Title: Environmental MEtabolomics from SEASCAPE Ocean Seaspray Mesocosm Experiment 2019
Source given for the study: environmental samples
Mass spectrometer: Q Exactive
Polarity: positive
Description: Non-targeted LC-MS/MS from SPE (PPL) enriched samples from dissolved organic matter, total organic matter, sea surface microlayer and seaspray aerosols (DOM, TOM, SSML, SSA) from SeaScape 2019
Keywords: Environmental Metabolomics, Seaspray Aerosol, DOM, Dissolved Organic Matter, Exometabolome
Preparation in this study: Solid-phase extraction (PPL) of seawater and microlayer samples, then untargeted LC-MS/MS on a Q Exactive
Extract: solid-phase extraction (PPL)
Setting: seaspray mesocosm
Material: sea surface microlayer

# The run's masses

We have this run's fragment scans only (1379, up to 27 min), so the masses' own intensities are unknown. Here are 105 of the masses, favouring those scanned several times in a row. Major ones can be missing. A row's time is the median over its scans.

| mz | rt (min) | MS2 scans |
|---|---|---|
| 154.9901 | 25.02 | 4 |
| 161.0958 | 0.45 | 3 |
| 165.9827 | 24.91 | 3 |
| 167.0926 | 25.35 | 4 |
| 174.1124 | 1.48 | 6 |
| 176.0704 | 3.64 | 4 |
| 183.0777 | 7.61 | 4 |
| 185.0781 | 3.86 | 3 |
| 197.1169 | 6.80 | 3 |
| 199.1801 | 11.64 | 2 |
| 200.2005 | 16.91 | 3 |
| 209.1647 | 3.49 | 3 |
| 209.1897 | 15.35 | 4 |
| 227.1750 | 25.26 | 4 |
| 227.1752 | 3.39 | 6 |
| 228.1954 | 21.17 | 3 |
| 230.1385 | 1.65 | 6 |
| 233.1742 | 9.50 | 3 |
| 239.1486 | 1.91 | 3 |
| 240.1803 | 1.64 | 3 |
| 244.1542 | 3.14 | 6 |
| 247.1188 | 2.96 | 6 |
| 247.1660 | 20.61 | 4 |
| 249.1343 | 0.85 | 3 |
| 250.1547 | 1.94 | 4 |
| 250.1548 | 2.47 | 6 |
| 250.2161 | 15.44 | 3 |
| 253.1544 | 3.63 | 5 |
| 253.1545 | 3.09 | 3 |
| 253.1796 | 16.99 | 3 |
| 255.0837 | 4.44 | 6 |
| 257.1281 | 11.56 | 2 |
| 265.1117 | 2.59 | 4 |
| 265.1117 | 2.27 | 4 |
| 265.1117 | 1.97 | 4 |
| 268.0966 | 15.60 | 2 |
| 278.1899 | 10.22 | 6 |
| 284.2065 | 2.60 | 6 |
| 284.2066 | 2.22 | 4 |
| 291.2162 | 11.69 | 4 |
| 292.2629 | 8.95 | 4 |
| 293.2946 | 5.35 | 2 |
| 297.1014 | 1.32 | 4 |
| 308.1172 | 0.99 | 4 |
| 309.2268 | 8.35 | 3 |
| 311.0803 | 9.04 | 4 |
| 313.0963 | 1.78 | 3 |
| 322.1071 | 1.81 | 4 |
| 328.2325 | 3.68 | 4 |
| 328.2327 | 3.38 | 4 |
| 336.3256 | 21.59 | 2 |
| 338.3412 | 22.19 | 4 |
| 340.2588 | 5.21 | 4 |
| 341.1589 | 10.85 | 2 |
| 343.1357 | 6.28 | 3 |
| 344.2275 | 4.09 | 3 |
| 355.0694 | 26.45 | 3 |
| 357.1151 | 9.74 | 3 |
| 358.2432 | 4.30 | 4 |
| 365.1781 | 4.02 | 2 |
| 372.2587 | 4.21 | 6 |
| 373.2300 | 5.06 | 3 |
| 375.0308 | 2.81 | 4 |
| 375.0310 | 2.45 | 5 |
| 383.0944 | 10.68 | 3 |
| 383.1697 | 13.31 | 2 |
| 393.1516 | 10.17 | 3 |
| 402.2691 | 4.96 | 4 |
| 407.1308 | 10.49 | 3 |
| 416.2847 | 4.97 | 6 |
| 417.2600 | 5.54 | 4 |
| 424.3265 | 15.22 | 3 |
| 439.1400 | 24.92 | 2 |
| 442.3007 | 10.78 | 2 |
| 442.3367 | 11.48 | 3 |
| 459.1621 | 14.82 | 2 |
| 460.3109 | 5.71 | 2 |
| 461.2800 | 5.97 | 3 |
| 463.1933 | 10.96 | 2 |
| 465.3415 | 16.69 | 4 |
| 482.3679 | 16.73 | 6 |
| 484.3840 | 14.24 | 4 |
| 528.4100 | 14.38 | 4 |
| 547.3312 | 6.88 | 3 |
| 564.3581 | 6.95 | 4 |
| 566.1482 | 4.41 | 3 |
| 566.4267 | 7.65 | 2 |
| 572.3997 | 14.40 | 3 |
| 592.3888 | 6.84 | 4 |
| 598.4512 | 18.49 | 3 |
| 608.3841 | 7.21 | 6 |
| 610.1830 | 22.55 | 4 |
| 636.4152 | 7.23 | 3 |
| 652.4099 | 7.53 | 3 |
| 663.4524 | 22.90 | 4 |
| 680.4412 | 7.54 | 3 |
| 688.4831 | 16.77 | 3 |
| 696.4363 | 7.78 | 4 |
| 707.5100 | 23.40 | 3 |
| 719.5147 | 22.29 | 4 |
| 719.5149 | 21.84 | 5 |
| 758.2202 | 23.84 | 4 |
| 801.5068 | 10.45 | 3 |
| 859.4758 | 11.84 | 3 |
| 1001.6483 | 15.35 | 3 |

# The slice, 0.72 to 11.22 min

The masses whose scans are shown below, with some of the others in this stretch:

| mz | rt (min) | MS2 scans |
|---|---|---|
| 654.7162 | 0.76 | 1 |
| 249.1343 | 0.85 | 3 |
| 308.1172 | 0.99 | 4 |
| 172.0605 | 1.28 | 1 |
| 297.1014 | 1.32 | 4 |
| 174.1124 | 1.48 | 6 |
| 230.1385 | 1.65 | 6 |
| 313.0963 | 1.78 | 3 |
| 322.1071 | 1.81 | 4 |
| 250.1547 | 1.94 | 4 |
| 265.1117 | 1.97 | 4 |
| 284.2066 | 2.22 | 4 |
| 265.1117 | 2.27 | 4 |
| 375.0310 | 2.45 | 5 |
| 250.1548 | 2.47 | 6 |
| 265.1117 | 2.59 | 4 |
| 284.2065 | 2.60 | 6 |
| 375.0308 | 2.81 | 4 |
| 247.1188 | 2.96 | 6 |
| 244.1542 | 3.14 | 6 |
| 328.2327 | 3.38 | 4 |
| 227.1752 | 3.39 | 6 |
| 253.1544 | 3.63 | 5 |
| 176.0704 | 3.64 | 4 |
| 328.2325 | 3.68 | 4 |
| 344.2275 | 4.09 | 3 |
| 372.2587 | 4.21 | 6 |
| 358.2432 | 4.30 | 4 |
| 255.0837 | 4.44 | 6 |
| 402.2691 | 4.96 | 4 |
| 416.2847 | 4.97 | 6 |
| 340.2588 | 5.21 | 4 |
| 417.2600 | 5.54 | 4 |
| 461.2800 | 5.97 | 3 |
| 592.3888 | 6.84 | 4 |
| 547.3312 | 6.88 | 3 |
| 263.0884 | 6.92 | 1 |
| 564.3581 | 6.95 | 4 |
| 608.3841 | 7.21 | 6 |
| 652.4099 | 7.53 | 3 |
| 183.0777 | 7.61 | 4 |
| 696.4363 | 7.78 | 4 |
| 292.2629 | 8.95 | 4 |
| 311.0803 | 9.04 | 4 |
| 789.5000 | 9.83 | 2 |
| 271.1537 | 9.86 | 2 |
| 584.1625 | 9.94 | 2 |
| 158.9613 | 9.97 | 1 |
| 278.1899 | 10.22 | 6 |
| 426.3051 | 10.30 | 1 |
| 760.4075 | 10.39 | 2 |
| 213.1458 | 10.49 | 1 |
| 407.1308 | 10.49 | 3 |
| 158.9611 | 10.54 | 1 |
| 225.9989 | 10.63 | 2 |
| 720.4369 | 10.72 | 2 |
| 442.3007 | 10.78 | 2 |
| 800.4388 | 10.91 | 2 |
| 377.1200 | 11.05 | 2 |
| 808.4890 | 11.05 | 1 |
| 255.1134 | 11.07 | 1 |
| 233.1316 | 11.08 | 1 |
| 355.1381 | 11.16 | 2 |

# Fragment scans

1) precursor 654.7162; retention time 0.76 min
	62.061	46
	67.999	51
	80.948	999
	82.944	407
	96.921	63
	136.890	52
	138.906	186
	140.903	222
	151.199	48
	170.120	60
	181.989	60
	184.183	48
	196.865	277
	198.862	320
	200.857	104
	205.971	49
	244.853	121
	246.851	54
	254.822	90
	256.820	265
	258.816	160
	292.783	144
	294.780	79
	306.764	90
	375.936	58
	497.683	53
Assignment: Reads as inorganic or metal-containing ion.

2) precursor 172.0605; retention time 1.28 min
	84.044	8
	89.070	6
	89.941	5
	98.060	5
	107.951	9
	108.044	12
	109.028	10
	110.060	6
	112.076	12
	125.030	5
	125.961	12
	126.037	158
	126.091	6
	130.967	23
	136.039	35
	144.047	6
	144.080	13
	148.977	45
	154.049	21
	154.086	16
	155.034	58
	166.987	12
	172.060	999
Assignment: Best ion formula, uncertain: C7H10NO4+. This ion alone may not settle the call.

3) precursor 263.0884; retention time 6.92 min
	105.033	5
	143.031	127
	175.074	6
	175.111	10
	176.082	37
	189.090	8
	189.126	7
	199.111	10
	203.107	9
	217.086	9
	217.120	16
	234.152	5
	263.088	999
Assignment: Best ion formula, uncertain: C12H16NaO5+.
Peak assignments: 263.088 C12H16NaO5+ precursor; 189.090 C12H13O2+; 176.082 C11H12O2+•; 175.074 C11H11O2+; 143.031 C4H8NaO4+; 105.033 C7H5O+

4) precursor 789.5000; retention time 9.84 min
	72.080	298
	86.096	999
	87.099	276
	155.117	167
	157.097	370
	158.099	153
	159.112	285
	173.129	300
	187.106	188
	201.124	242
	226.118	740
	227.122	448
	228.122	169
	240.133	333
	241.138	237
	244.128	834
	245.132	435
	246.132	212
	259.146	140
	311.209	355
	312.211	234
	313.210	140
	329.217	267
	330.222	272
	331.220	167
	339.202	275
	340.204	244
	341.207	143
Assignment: Small ions: 159.112 C7H15N2O2+, 157.097 C7H13N2O2+, 86.096 C5H12N+, 72.080 C4H10N+. No confident formula. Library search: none.

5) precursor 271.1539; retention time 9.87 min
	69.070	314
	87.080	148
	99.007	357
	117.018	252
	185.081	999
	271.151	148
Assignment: Best ion formula, uncertain: C14H23O5+.
Peak assignments: 271.151 C14H23O5+ precursor; 185.081 C9H13O4+; 117.018 C4H5O4+; 99.007 C4H3O3+; 87.080 C5H11O+; 69.070 C5H9+

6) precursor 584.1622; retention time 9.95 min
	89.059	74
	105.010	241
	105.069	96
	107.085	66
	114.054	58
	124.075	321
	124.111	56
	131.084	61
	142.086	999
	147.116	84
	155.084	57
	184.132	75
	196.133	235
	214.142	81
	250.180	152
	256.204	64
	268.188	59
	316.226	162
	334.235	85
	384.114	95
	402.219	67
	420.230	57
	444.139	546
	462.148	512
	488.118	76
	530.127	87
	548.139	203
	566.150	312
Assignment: Small ions: 147.116 C11H15+, 142.086 C7H12NO2+, 124.075 C7H10NO+, 107.085 C8H11+, 89.059 C4H9O2+. No confident formula. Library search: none.

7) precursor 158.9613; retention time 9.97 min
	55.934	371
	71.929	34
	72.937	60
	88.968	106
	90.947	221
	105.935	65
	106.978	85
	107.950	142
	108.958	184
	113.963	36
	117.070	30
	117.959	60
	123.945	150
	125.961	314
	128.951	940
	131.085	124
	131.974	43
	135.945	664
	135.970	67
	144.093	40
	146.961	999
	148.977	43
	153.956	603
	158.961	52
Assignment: Reads as salt cluster ion.

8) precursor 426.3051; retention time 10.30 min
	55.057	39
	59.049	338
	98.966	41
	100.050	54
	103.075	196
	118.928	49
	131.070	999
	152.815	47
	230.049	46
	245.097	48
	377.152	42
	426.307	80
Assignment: Best ion formula, uncertain: C20H44NO8+.
Peak assignments: 426.307 C20H44NO8+ precursor; 131.070 C6H11O3+; 103.075 C5H11O2+; 59.049 C3H7O+

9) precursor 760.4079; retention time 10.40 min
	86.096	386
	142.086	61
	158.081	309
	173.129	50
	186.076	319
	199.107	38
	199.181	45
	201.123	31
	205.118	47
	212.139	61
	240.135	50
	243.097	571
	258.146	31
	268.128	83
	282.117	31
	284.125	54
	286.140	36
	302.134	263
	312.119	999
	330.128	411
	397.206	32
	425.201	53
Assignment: Best ion formula, uncertain: C33H58N7O13+.
Peak assignments: 330.128 C13H20N3O7+; 284.125 C13H14N7O+; 268.128 C12H18N3O4+; 243.097 C10H15N2O5+; 212.139 C10H18N3O2+; 199.181 C11H23N2O+; 186.076 C8H12NO4+; 173.129 C8H17N2O2+; 158.081 C7H12NO3+; 142.086 C7H12NO2+; 86.096 C5H12N+

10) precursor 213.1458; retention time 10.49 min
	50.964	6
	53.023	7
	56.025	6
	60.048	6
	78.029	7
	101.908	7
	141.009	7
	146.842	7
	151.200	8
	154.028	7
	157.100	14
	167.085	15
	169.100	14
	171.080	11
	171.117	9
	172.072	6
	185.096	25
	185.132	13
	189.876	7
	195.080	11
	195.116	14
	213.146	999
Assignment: No confident formula. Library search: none.

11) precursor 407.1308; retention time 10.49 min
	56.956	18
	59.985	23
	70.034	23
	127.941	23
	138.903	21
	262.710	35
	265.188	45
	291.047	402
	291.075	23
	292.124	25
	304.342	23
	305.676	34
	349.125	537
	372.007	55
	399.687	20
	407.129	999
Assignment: Best ion formula, uncertain: C18H24NaO9+. This scan alone may not settle the call.
Peak assignments: 407.129 C18H24NaO9+ precursor; 349.125 C16H22NaO7+; 291.047 C12H12NaO7+

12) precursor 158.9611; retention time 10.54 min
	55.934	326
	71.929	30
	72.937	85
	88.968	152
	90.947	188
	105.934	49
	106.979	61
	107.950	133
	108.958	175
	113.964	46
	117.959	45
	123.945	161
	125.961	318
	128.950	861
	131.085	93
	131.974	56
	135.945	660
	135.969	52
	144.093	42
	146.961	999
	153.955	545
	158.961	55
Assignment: Reads as inorganic or metal-containing ion.

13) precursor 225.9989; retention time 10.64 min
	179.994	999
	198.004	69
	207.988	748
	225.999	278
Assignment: Likely 2-(1,3-benzothiazol-2-ylsulfanyl)acetic acid, O=C(O)CSc1nc2ccccc2s1 (C9H7NO2S2, [M+H]+).
Peak assignments: 225.999 C9H8NO2S2+ precursor; 207.988 C9H6NOS2+; 198.004 C8H8NOS2+; 179.994 C8H6NS2+
Structure candidates for C9H7NO2S2 [M+H]+, most likely first: 2-(1,3-benzothiazol-2-ylsulfanyl)acetic acid, O=C(O)CSc1nc2ccccc2s1, p=79%; something else, p=21%

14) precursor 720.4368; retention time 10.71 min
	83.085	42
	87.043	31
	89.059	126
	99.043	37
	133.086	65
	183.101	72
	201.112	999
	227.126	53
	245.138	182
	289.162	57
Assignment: Ion C32H66NO16+, likely [M+NH4]+ of C32H62O16; structure open.
Peak assignments: 245.138 C12H21O5+; 201.112 C10H17O4+; 183.101 C10H15O3+; 133.086 C6H13O3+; 89.059 C4H9O2+; 83.085 C6H11+
Structure candidates for C32H62O16 [M+NH4]+, most likely first: O=C(CCCCCCC(=O)OCCOCCOCCOCCOCCOCCO)OCCOCCOCCOCCOCCOCCO (in silico), p=8%; O=C(O)CCCCCCC(=O)OCCOCCOCCOCCOCCOCCOCCOCCOCCOCCOCCOCCO (in silico), p=8%; something else, p=84%

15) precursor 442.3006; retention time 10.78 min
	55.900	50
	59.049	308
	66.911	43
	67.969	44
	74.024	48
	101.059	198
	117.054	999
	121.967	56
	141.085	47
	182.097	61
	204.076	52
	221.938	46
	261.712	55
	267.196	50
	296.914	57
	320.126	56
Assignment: Ion C20H44NO9+, likely [M+NH4]+ of C20H40O9; structure open. This scan alone may not settle the call.
Peak assignments: 182.097 C13H12N+; 117.054 C5H9O3+; 101.059 C5H9O2+; 59.049 C3H7O+

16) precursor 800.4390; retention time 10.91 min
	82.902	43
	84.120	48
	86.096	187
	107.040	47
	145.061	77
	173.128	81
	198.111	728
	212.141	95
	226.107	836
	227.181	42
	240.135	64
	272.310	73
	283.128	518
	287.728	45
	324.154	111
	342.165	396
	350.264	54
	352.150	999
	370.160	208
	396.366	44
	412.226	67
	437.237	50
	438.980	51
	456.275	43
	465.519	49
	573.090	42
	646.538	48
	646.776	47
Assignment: Small ions: 173.128 C8H17N2O2+, 145.061 C5H9N2O3+, 86.096 C5H12N+. No confident formula. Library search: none.

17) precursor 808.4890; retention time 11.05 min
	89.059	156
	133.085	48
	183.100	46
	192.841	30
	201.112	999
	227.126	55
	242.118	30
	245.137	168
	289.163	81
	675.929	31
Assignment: Ion C36H74NO18+, likely [M+NH4]+ of C36H70O18; structure open.
Peak assignments: 289.163 C14H25O6+; 245.137 C12H21O5+; 227.126 C12H19O4+; 201.112 C10H17O4+; 183.100 C10H15O3+; 133.085 C6H13O3+; 89.059 C4H9O2+
Structure candidates for C36H70O18 [M+NH4]+, most likely first: O=C(O)CCCCCCC(=O)OCCOCCOCCOCCOCCOCCOCCOCCOCCOCCOCCOCCOCCOCCO (in silico), p=15%; O=C(CCCCCCC(=O)OCCOCCOCCOCCOCCOCCOCCO)OCCOCCOCCOCCOCCOCCOCCO (in silico), p=5%; something else, p=80%

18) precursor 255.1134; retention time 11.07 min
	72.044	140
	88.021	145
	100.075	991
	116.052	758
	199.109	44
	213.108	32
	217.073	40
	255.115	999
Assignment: Small ions: 100.075 C5H10NO+, 72.044 C3H6NO+. No confident formula. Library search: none.

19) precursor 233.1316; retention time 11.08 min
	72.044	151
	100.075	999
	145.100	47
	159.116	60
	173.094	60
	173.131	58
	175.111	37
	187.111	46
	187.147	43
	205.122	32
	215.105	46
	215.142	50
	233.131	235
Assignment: Small ions: 100.075 C5H10NO+, 72.044 C3H6NO+. Formula candidates: C10H21N2O2S+ 0.21. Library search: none.

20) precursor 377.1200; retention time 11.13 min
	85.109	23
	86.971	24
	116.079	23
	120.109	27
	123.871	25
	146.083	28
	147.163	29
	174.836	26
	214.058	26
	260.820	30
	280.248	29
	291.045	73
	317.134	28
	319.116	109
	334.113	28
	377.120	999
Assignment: Best ion formula, uncertain: C17H22NaO8+. This scan alone may not settle the call.

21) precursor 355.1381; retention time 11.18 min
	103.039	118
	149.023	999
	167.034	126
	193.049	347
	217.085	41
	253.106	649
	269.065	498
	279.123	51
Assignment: Ion C17H23O8+, likely [M+H]+ of C17H22O8; structure open. Class: Benzene and substituted derivatives.
Peak assignments: 279.123 C15H19O5+; 269.065 C12H13O7+; 253.106 C13H17O5+; 217.085 C13H13O3+; 193.049 C10H9O4+; 167.034 C8H7O4+; 149.023 C8H5O3+; 103.039 C4H7O3+

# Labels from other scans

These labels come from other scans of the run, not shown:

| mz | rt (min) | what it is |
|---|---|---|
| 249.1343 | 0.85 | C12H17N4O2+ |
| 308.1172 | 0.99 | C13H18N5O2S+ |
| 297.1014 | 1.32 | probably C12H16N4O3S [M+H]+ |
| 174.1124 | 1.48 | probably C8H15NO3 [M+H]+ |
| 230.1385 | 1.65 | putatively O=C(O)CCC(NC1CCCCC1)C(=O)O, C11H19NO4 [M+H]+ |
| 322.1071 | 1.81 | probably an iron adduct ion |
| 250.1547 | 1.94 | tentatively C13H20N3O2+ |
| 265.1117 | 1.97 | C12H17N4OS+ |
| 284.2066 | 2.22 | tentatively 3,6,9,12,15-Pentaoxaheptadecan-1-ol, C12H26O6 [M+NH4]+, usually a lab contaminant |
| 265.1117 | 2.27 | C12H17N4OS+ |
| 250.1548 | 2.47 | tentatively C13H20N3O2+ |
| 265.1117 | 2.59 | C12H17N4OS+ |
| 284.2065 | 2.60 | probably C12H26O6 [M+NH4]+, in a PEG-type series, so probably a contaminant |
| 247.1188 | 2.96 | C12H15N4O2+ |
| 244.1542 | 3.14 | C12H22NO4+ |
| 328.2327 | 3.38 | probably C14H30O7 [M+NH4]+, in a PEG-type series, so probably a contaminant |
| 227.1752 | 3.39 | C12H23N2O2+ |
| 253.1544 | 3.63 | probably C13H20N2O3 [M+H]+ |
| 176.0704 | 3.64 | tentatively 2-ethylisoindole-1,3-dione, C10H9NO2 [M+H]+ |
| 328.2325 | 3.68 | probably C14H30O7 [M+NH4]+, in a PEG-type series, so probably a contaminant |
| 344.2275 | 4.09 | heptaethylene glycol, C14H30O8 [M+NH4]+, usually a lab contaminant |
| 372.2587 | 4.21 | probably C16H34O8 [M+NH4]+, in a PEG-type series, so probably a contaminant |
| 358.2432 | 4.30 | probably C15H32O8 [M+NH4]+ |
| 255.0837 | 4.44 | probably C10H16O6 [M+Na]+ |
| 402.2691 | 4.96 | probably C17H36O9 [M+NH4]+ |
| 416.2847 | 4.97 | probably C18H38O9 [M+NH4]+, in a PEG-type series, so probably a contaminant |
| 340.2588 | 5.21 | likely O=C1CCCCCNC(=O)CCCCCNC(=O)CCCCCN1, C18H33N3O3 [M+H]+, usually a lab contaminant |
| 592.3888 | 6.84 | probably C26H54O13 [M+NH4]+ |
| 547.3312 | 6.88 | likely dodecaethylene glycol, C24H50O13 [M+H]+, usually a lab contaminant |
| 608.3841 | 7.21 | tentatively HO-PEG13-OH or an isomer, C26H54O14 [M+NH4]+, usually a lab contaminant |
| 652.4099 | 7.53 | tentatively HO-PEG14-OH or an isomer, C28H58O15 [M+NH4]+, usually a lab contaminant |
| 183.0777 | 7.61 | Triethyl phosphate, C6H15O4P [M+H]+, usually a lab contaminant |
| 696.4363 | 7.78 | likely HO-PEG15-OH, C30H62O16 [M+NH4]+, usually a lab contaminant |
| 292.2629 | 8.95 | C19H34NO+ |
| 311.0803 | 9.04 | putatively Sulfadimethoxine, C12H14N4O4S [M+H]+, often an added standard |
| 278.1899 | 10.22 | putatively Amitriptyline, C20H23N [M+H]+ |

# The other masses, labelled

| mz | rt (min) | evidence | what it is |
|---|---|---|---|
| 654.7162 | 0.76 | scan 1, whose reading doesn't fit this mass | not assigned |
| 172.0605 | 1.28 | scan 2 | tentatively C7H10NO4+ |
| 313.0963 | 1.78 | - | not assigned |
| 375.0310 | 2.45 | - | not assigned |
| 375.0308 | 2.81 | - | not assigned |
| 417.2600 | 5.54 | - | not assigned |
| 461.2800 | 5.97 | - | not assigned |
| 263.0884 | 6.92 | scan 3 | tentatively C12H16NaO5+ |
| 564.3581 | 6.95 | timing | probably [M+NH4]+ of the molecule that gives 547.3312 (likely dodecaethylene glycol), usually a lab contaminant |
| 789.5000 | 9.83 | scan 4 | not assigned |
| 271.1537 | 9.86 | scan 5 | tentatively C14H23O5+ |
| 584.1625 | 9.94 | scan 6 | not assigned |
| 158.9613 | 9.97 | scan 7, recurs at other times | probably a salt cluster ion (perhaps background, or a peak's tail) |
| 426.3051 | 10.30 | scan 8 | tentatively C20H44NO8+ |
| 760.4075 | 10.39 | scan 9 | tentatively C33H58N7O13+ |
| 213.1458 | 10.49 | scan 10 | not assigned |
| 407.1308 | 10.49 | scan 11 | tentatively C18H24NaO9+ |
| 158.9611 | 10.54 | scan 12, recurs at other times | probably an inorganic or metal-containing ion (perhaps background, or a peak's tail) |
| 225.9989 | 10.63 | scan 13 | likely 2-(1,3-benzothiazol-2-ylsulfanyl)acetic acid, C9H7NO2S2 [M+H]+, usually a lab contaminant |
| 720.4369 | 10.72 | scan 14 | probably C32H62O16 [M+NH4]+ |
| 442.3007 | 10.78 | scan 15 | probably C20H40O9 [M+NH4]+ |
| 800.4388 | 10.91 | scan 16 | not assigned |
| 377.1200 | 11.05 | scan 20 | tentatively C17H22NaO8+ |
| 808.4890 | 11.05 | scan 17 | probably C36H70O18 [M+NH4]+ |
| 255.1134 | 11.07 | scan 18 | not assigned |
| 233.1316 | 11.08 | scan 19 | not assigned |
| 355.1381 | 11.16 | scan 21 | probably C17H22O8 [M+H]+ |

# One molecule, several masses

- At 6.88 min, 2 masses probably come from one molecule, likely dodecaethylene glycol (C24H50O13), usually a lab contaminant: 547.3312 [M+H]+ and 564.3581 [M+NH4]+.